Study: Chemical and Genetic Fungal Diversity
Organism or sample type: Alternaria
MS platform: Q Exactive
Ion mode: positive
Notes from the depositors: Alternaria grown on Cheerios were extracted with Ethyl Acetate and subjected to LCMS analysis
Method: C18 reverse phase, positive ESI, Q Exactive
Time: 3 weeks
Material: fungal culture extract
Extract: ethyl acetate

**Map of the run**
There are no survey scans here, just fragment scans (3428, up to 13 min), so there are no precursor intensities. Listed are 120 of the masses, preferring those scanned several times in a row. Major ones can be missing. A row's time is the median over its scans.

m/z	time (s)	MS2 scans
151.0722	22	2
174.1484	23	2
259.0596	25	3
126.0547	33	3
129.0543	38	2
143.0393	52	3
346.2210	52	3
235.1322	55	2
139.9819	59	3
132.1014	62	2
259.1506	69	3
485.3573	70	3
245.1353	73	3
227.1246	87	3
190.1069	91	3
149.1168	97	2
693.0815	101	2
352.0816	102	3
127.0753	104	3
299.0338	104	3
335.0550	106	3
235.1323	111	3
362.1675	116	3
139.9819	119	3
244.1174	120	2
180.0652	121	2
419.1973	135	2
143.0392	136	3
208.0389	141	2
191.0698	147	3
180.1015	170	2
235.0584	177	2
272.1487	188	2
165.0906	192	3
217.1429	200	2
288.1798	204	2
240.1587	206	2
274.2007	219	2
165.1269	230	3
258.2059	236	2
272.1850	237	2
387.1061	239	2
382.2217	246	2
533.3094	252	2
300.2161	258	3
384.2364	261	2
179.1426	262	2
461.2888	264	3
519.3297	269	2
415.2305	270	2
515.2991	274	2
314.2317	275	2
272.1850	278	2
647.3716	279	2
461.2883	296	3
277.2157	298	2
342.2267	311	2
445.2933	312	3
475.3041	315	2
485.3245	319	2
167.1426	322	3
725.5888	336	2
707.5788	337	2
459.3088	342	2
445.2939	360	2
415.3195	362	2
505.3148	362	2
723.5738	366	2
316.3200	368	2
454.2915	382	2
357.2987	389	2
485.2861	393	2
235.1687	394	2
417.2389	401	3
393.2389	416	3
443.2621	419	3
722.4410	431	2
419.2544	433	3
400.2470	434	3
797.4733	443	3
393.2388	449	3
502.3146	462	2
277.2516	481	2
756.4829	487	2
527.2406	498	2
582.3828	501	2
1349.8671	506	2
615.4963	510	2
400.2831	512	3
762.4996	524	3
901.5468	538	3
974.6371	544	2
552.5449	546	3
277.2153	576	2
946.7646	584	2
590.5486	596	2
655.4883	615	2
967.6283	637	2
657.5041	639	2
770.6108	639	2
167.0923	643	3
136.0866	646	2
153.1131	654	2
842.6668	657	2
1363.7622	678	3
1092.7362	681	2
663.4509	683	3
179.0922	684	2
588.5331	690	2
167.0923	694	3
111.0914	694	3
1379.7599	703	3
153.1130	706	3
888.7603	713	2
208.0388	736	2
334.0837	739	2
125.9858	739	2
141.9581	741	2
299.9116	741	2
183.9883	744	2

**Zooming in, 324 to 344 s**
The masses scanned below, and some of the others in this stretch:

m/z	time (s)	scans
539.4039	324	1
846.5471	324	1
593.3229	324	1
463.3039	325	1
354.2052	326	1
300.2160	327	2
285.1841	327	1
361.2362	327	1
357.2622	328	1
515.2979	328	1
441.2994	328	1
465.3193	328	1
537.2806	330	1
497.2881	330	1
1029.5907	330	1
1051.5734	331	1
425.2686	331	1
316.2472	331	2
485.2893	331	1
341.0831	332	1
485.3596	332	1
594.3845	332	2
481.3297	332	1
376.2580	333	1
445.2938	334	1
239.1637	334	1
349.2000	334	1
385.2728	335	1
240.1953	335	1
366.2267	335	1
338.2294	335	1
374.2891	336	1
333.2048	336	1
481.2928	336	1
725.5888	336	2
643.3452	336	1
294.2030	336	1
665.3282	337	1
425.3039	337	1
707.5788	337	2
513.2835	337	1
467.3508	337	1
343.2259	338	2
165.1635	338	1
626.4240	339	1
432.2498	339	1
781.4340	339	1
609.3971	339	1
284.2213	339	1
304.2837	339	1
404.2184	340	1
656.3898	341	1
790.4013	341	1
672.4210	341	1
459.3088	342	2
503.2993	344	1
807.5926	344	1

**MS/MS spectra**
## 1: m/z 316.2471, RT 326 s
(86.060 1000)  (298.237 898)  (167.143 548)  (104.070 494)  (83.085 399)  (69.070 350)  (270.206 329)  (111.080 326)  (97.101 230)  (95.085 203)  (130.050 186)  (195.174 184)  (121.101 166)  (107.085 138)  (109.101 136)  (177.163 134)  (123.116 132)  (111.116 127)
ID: The ion is C17H34NO4+. Estimated probability 1.00.
Peak assignments: 69.070 C5H9+ | 83.085 C6H11+ | 86.060 C4H8NO+ | 95.085 C7H11+ | 97.101 C7H13+ | 104.070 C4H10NO2+ | 107.085 C8H11+ | 109.101 C8H13+ | 111.080 C7H11O+ | 111.116 C8H15+ | 130.050 C5H8NO3+ | 167.143 C11H19O+ | 195.174 C13H23O+ | 270.206 C15H28NO3+ loss of C2H6O | 298.237 C17H32NO3+ loss of H2O

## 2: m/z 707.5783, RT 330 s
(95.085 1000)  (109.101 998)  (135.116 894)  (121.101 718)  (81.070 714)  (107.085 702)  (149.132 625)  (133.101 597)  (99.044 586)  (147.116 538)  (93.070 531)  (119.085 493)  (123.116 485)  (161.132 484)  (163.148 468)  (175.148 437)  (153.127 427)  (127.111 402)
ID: Ranked ion formulas (unconfirmed): C43H79O7+ 0.52. If right, neutral C43H78O7, [M+H]+. Assuming C43H79O7+: assigned product ions: 175.148 C13H19+, 163.148 C12H19+, 161.132 C12H17+, 153.127 C10H17O+, 149.132 C11H17+, 147.116 C11H15+, 135.116 C10H15+, 133.101 C10H13+, 127.111 C8H15O+, 119.085 C9H11+, 109.101 C8H13+, 107.085 C8H11+, 99.044 C5H7O2+, 95.085 C7H11+, 93.070 C7H9+, 81.070 C6H9+.

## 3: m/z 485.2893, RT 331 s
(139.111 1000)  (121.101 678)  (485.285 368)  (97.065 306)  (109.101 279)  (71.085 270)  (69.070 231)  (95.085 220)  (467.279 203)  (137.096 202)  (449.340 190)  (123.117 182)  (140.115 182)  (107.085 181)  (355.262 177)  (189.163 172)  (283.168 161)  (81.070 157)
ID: Best ion formula, uncertain: C29H41O6+. A better scan would help confirm this. Estimated probability 0.74.
Peak assignments: 69.070 C5H9+ | 71.085 C5H11+ | 81.070 C6H9+ | 95.085 C7H11+ | 97.065 C6H9O+ | 107.085 C8H11+ | 109.101 C8H13+ | 137.096 C9H13O+ | 139.111 C9H15O+ | 189.163 C14H21+ | 283.168 C19H23O2+ | 355.262 C24H35O2+ | 467.279 C29H39O5+ loss of H2O | 485.285 C29H41O6+ precursor

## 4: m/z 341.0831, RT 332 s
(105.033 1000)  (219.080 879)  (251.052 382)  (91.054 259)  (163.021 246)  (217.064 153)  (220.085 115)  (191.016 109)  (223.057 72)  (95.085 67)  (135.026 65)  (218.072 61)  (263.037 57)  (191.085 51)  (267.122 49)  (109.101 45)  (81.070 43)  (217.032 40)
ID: C19H17O4S+; most likely C19H16O4S as [M+H]+. No structure assigned. Estimated probability 0.96.
Peak assignments: 81.070 C6H9+ | 91.054 C7H7+ | 95.085 C7H11+ | 105.033 C7H5O+ | 135.026 C8H7S+ | 163.021 C9H7OS+ | 191.016 C10H7O2S+ | 191.085 C15H11+ | 217.064 C16H9O+ | 219.080 C16H11O+ | 223.057 C15H11S+ | 251.052 C16H11OS+ loss of C3H6O3 | 263.037 C13H11O4S+ loss of C6H6

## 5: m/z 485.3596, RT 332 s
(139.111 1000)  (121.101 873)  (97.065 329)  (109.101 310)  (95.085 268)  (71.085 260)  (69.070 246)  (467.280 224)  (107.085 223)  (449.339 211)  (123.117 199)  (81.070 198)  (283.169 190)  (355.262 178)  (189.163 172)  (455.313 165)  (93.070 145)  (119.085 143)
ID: The ion is C31H49O4+. Estimated probability 1.00.
Peak assignments: 69.070 C5H9+ | 71.085 C5H11+ | 81.070 C6H9+ | 93.070 C7H9+ | 95.085 C7H11+ | 97.065 C6H9O+ | 107.085 C8H11+ | 109.101 C8H13+ | 119.085 C9H11+ | 139.111 C9H15O+ | 189.163 C14H21+ | 283.169 C19H23O2+ | 355.262 C24H35O2+ | 449.339 C31H45O2+ loss of 2 H2O | 455.313 C29H43O4+ loss of C2H6

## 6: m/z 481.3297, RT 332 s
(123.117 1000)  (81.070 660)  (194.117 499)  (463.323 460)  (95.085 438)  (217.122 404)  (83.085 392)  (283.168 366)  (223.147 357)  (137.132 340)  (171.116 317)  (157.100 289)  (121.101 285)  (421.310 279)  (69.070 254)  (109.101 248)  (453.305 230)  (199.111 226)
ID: Best ion formula, uncertain: C31H45O4+. Estimated probability 0.63.
Peak assignments: 69.070 C5H9+ | 81.070 C6H9+ | 83.085 C6H11+ | 95.085 C7H11+ | 109.101 C8H13+ | 137.132 C10H17+ | 157.100 C12H13+ | 171.116 C13H15+ | 199.111 C14H15O+ | 217.122 C14H17O2+ | 223.147 C17H19+ | 283.168 C19H23O2+ | 421.310 C29H41O2+ loss of C2H4O2

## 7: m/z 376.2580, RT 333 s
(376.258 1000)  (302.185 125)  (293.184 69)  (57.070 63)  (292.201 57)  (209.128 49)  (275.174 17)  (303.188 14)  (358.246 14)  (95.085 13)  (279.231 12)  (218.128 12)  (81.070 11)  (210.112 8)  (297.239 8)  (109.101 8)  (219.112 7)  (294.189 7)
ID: Likely CC(C)(C)C(=O)Nc1cc(NC(=O)C(C)(C)C)cc(NC(=O)C(C)(C)C)c1 (C21H33N3O3, [M+H]+). Estimated probability 0.75.
Peak assignments: 57.070 C4H9+ from *C(C)(C)C | 81.070 C6H9+ | 95.085 C7H11+ | 109.101 C8H13+ | 209.128 C11H17N2O2+ | 210.112 C11H16NO3+ | 218.128 C12H16N3O+ | 219.112 C12H15N2O2+ | 275.174 C16H23N2O2+ from *c1cc(NC(=O)C(C)(C)C)cc(NC(=O)C(C)(C)C)c1 | 279.231 C18H31O2+ loss of C3H3N3O | 292.201 C16H26N3O2+ from *Nc1cc(NC(=O)C(C)(C)C)cc(NC(=O)C(C)(C)C)c1 | 302.185 C17H24N3O2+ loss of C4H10O | 376.258 C21H34N3O3+ precursor
Possible structures for C21H33N3O3 [M+H]+ (probability): 0.75 CC(C)(C)C(=O)Nc1cc(NC(=O)C(C)(C)C)cc(NC(=O)C(C)(C)C)c1 | 0.25 none of these

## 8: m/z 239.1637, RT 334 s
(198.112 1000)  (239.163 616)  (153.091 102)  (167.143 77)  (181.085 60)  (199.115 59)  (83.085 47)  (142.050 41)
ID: Best ion formula, uncertain: C14H23O3+. Much of the strong signal is not assigned to this ion.

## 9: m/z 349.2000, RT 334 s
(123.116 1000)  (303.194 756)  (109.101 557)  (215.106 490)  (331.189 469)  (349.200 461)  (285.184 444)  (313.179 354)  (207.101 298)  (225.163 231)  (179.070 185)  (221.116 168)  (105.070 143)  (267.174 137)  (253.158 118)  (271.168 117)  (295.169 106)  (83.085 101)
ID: The ion is C20H29O5+. Estimated probability 1.00.
Peak assignments: 83.085 C6H11+ | 105.070 C8H9+ | 109.101 C8H13+ | 179.070 C10H11O3+ | 207.101 C12H15O3+ | 215.106 C14H15O2+ | 221.116 C13H17O3+ | 225.163 C17H21+ | 253.158 C18H21O+ | 267.174 C19H23O+ | 271.168 C18H23O2+ loss of C2H6O3 | 285.184 C19H25O2+ loss of CH2O2 + H2O | 295.169 C20H23O2+ loss of 3 H2O | 303.194 C19H27O3+ loss of CH2O2 | 313.179 C20H25O3+ loss of 2 H2O | 331.189 C20H27O4+ loss of H2O | 349.200 C20H29O5+ precursor

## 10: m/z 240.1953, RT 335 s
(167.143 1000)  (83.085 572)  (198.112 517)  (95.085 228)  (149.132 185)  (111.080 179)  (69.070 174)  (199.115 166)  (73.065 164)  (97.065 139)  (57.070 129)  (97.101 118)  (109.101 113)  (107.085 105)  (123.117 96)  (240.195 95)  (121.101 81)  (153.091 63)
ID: The ion is C14H26NO2+. Another ion of the same compound would help confirm this. Estimated probability 0.98.
Peak assignments: 57.070 C4H9+ | 69.070 C5H9+ | 73.065 C4H9O+ | 83.085 C6H11+ | 95.085 C7H11+ | 97.065 C6H9O+ | 97.101 C7H13+ | 107.085 C8H11+ | 109.101 C8H13+ | 111.080 C7H11O+ | 149.132 C11H17+ loss of C3H9NO2 | 153.091 C9H13O2+ loss of C5H13N | 167.143 C11H19O+ loss of C3H7NO | 240.195 C14H26NO2+ precursor

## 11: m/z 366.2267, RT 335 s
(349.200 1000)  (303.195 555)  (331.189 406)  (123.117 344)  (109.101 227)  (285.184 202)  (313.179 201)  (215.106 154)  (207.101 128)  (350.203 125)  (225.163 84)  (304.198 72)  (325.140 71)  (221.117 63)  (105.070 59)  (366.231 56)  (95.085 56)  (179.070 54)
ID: C20H32NO5+; most likely C20H28O5 as [M+NH4]+. No structure assigned. Estimated probability 1.00.
Peak assignments: 95.085 C7H11+ | 105.070 C8H9+ | 109.101 C8H13+ | 179.070 C10H11O3+ | 207.101 C12H15O3+ | 221.117 C13H17O3+ | 225.163 C17H21+ | 285.184 C19H25O2+ | 303.195 C19H27O3+ loss of CH5NO2 | 313.179 C20H25O3+ loss of 2 H2O + NH3 | 331.189 C20H27O4+ loss of H2O + NH3 | 349.200 C20H29O5+ loss of NH3 | 366.231 C20H32NO5+ precursor

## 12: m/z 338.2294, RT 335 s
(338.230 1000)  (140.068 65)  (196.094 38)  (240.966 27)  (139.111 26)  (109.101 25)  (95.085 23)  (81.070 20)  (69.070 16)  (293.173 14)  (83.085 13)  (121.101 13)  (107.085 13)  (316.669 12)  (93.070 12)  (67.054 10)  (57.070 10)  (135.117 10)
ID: Best ion formula, uncertain: C17H33NNaO4+. Estimated probability 0.61.
Peak assignments: 57.070 C4H9+ | 67.054 C5H7+ | 69.070 C5H9+ | 81.070 C6H9+ | 83.085 C6H11+ | 93.070 C7H9+ | 95.085 C7H11+ | 107.085 C8H11+ | 109.101 C8H13+ | 135.117 C10H15+ | 139.111 C9H15O+ | 140.068 C5H11NNaO2+ | 196.094 C8H15NNaO3+ | 338.230 C17H33NNaO4+ precursor

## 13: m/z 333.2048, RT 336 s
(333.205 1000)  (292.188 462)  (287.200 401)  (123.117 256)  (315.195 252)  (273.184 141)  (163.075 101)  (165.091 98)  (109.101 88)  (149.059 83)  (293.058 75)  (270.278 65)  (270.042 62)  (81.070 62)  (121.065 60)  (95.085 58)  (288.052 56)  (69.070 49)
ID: C20H29O4+; most likely C20H28O4 as [M+H]+. No structure assigned. Estimated probability 0.73.
Peak assignments: 69.070 C5H9+ | 81.070 C6H9+ | 95.085 C7H11+ | 109.101 C8H13+ | 121.065 C8H9O+ | 149.059 C9H9O2+ | 163.075 C10H11O2+ | 165.091 C10H13O2+ | 273.184 C18H25O2+ loss of C2H4O2 | 287.200 C19H27O2+ loss of CH2O2 | 315.195 C20H27O3+ loss of H2O | 333.205 C20H29O4+ precursor

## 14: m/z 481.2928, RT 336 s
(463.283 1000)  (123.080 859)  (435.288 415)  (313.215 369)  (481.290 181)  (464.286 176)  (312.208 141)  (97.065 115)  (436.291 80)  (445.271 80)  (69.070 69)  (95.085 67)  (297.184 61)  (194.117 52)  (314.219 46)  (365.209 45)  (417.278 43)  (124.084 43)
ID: The ion is C30H41O5+. Estimated probability 0.97.
Peak assignments: 69.070 C5H9+ | 95.085 C7H11+ | 97.065 C6H9O+ | 123.080 C8H11O+ | 297.184 C20H25O2+ | 312.208 C21H28O2+• | 313.215 C21H29O2+ | 365.209 C24H29O3+ | 417.278 C29H37O2+ loss of CH2O2 + H2O | 435.288 C29H39O3+ loss of CH2O2 | 463.283 C30H39O4+ loss of H2O | 481.290 C30H41O5+ precursor

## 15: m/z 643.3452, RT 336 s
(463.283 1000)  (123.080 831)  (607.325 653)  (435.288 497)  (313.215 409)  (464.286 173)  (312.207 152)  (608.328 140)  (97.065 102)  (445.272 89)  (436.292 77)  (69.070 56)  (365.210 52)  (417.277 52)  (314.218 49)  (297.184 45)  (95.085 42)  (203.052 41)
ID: Tentatively Sodagnitin C, C=C(C1=CC(=O)C(C)(C)O1)C1CC=C(C2CCC3C2(C)CCC2C(C)(C)C(=O)C(OC(=O)CC(C)(O)CC(=O)O)CC23C)C(O)O1 or a related isomer (C36H50O10, [M+H]+). Estimated probability 0.50.
Peak assignments: 69.070 C5H9+ | 95.085 C7H11+ | 97.065 C6H9O+ | 123.080 C8H11O+ | 297.184 C20H25O2+ | 312.207 C21H28O2+• | 313.215 C21H29O2+ | 365.210 C24H29O3+ | 417.277 C29H37O2+ | 435.288 C29H39O3+ | 445.272 C30H37O3+ | 463.283 C30H39O4+ | 607.325 C36H47O8+ loss of 2 H2O
Possible structures for C36H50O10 [M+H]+ (probability): 0.32 Sodagnitin C, C=C(C1=CC(=O)C(C)(C)O1)C1CC=C(C2CCC3C2(C)CCC2C(C)(C)C(=O)C(OC(=O)CC(C)(O)CC(=O)O)CC23C)C(O)O1 | 0.68 none of these

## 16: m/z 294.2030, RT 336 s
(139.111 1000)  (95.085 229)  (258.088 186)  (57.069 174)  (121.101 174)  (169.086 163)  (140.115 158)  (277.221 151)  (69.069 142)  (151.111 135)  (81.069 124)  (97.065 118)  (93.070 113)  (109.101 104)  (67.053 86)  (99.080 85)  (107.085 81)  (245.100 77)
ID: Low-mass fragments fit 139.111 C9H15O+, 109.101 C8H13+, 99.080 C6H11O+, 97.065 C6H9O+, 95.085 C7H11+, 93.070 C7H9+.

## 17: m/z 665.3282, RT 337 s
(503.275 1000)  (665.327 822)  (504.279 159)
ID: Elutes with scan 15, and the two masses fit one molecule, C36H50O10, as [M+H]+ there and [M+Na]+ here. So this ion is probably C36H50NaO10+.
Peak assignments: 503.275 C30H40NaO5+ | 665.327 C36H50NaO10+ precursor

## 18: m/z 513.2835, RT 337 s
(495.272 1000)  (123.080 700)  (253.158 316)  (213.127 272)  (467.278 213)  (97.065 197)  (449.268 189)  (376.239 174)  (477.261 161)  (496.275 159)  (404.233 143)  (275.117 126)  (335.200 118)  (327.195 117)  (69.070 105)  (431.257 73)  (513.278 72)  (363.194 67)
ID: C30H41O7+; most likely C30H40O7 as [M+H]+. No structure assigned. Estimated probability 0.85.
Peak assignments: 69.070 C5H9+ | 97.065 C6H9O+ | 123.080 C8H11O+ | 213.127 C15H17O+ | 253.158 C18H21O+ | 327.195 C21H27O3+ | 335.200 C23H27O2+ | 363.194 C24H27O3+ | 376.239 C26H32O2+• | 404.233 C27H32O3+• | 431.257 C29H35O3+ | 449.268 C29H37O4+ loss of CH2O2 + H2O | 467.278 C29H39O5+ loss of CH2O2 | 477.261 C30H37O5+ loss of 2 H2O | 495.272 C30H39O6+ loss of H2O | 513.278 C30H41O7+ precursor

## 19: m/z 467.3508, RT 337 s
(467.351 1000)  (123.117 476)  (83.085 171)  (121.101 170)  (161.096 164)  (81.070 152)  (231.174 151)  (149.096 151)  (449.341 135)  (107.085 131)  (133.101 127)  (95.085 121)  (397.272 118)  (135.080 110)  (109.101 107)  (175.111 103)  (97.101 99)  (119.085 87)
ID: The ion is C31H47O3+. Estimated probability 1.00.
Peak assignments: 81.070 C6H9+ | 83.085 C6H11+ | 95.085 C7H11+ | 97.101 C7H13+ | 107.085 C8H11+ | 109.101 C8H13+ | 119.085 C9H11+ | 133.101 C10H13+ | 135.080 C9H11O+ | 149.096 C10H13O+ | 161.096 C11H13O+ | 175.111 C12H15O+ | 231.174 C16H23O+ | 397.272 C26H37O3+ loss of C5H10 | 449.341 C31H45O2+ loss of H2O | 467.351 C31H47O3+ precursor

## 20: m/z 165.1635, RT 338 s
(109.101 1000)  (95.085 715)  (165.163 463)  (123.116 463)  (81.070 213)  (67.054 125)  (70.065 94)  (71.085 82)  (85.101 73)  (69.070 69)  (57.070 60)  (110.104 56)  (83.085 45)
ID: The ion is C12H21+. Estimated probability 1.00.
Peak assignments: 57.070 C4H9+ | 67.054 C5H7+ loss of C7H14 | 69.070 C5H9+ loss of C7H12 | 71.085 C5H11+ loss of C7H10 | 81.070 C6H9+ loss of C6H12 | 83.085 C6H11+ loss of C6H10 | 85.101 C6H13+ loss of C6H8 | 95.085 C7H11+ loss of C5H10 | 109.101 C8H13+ loss of C4H8 | 165.163 C12H21+ precursor
Possible structures for C12H22O [M+H-H2O]+ (probability): 0.06 Geosmin, CC1CCCC2(C)CCCCC12O | 0.06 dodeca-3,5-dien-2-ol, CCCCCCC=CC=CC(C)O | 0.03 CCC=CC=CC(O)CCCCC (in silico) | 0.85 none of these

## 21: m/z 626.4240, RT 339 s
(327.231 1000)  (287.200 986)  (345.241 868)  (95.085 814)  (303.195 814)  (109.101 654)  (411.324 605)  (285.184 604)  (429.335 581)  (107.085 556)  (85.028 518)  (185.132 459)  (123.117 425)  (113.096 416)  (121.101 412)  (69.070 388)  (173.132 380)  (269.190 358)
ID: Best ion formula, uncertain: C34H60NO9+. Estimated probability 0.59.
Peak assignments: 69.070 C5H9+ | 85.028 C4H5O2+ | 95.085 C7H11+ | 107.085 C8H11+ | 109.101 C8H13+ | 113.096 C7H13O+ | 173.132 C13H17+ | 185.132 C14H17+ | 269.190 C19H25O+ | 285.184 C19H25O2+ | 287.200 C19H27O2+ | 303.195 C19H27O3+ | 327.231 C22H31O2+ | 345.241 C22H33O3+ | 429.335 C28H45O3+

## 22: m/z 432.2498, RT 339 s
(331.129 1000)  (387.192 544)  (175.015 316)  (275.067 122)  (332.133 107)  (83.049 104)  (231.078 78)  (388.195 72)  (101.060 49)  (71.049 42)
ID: Ranked ion formulas (unconfirmed): C21H39NO6P+ 0.31. Precursor loses C2H7N to 387.192. Low-mass fragments fit 83.049 C5H7O+.

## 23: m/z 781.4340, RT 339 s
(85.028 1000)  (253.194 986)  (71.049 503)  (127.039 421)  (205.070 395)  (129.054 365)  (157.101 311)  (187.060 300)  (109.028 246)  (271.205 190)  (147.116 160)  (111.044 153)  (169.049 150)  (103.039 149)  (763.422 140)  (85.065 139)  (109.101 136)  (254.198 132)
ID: C41H65O14+; most likely C41H64O14 as [M+H]+. No structure assigned. Estimated probability 0.81.
Peak assignments: 71.049 C4H7O+ | 85.028 C4H5O2+ | 85.065 C5H9O+ | 103.039 C4H7O3+ | 109.028 C6H5O2+ | 109.101 C8H13+ | 111.044 C6H7O2+ | 127.039 C6H7O3+ | 129.054 C6H9O3+ | 147.116 C11H15+ | 157.101 C12H13+ | 169.049 C8H9O4+ | 187.060 C8H11O5+ | 205.070 C8H13O6+ | 253.194 C19H25+ | 271.205 C19H27O+ | 763.422 C41H63O13+ loss of H2O

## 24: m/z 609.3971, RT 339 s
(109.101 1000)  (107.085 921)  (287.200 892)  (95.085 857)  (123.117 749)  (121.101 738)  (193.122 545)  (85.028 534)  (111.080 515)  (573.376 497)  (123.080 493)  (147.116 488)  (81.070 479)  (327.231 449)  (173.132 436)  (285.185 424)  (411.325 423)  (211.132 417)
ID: The ion is C34H57O9+. Estimated probability 0.99.
Peak assignments: 81.070 C6H9+ | 85.028 C4H5O2+ | 95.085 C7H11+ | 107.085 C8H11+ | 109.101 C8H13+ | 111.080 C7H11O+ | 123.080 C8H11O+ | 147.116 C11H15+ | 173.132 C13H17+ | 193.122 C12H17O2+ | 211.132 C12H19O3+ | 285.185 C19H25O2+ | 287.200 C19H27O2+ | 327.231 C22H31O2+ | 411.325 C28H43O2+ | 573.376 C34H53O7+ loss of 2 H2O

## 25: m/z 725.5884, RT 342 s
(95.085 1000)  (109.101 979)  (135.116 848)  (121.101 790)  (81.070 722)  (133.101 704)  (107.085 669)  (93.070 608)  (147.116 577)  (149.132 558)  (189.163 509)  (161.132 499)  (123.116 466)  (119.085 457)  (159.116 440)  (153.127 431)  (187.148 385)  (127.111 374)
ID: Ranked ion formulas (unconfirmed): C43H81O8+ 0.34. Low-mass fragments fit 161.132 C12H17+, 159.116 C12H15+, 153.127 C10H17O+, 149.132 C11H17+, 147.116 C11H15+, 135.116 C10H15+, 133.101 C10H13+, 127.111 C8H15O+, 119.085 C9H11+, 109.101 C8H13+, 107.085 C8H11+, 95.085 C7H11+, 93.070 C7H9+, 81.070 C6H9+.

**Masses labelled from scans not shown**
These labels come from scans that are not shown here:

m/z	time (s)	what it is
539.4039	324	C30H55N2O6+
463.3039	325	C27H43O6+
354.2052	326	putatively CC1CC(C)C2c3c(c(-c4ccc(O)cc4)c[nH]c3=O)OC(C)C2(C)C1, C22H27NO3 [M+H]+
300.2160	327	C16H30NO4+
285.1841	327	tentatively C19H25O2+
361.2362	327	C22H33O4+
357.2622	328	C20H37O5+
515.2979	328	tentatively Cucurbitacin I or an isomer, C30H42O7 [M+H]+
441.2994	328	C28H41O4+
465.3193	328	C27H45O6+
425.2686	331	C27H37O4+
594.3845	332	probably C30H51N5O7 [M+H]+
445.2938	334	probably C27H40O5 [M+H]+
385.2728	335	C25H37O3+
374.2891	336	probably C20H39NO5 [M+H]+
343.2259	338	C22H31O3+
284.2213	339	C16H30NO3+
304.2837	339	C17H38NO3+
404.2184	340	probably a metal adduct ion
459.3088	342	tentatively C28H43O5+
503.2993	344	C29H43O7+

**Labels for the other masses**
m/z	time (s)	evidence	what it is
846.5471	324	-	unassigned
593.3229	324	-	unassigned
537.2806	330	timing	probably [M+Na]+ of the molecule that gives 515.2979 (tentatively Cucurbitacin I or an isomer)
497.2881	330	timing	probably [M+H-H2O]+ of the molecule that gives 515.2979 (tentatively Cucurbitacin I or an isomer)
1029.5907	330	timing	probably [2M+H]+ of the molecule that gives 515.2979 (tentatively Cucurbitacin I or an isomer)
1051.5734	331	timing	probably [2M+Na]+ of the molecule that gives 515.2979 (tentatively Cucurbitacin I or an isomer)
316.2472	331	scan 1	C17H34NO4+
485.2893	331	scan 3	tentatively C29H41O6+
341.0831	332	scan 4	probably C19H16O4S [M+H]+
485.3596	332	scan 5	C31H49O4+
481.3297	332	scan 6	tentatively C31H45O4+
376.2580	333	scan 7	likely CC(C)(C)C(=O)Nc1cc(NC(=O)C(C)(C)C)cc(NC(=O)C(C)(C)C)c1, C21H33N3O3 [M+H]+, usually a lab contaminant
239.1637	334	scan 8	tentatively C14H23O3+ (the spectrum may be mixed)
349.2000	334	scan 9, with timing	probably [M+H]+ of the molecule that gives 366.2267 (C20H28O5)
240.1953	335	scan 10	probably C14H26NO2+
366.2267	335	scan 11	probably C20H28O5 [M+NH4]+
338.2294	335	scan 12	tentatively C17H33NNaO4+
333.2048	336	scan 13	probably C20H28O4 [M+H]+
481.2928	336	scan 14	C30H41O5+
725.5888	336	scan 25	unassigned
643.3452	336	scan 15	tentatively Sodagnitin C or an isomer, C36H50O10 [M+H]+
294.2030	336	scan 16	unassigned
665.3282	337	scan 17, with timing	probably [M+Na]+ of the molecule that gives 643.3452 (tentatively Sodagnitin C or an isomer)
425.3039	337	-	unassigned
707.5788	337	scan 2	unassigned
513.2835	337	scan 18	probably C30H40O7 [M+H]+
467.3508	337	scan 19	C31H47O3+
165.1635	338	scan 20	C12H21+
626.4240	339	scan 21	tentatively C34H60NO9+
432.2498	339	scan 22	unassigned
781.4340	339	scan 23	probably C41H64O14 [M+H]+
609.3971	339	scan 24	C34H57O9+
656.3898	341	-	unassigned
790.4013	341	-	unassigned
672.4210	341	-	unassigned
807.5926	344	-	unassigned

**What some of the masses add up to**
- At 328 s, 5 masses probably come from one molecule, tentatively Cucurbitacin I or an isomer (C30H42O7): 515.2979 [M+H]+, 537.2806 [M+Na]+, 497.2881 [M+H-H2O]+, 1029.5907 [2M+H]+ and 1051.5734 [2M+Na]+.
- At 335 s, 2 masses probably come from one molecule, C20H28O5: 366.2267 [M+NH4]+ and 349.2000 [M+H]+.
- At 336 s, 2 masses probably come from one molecule, tentatively Sodagnitin C or an isomer (C36H50O10): 643.3452 [M+H]+ and 665.3282 [M+Na]+.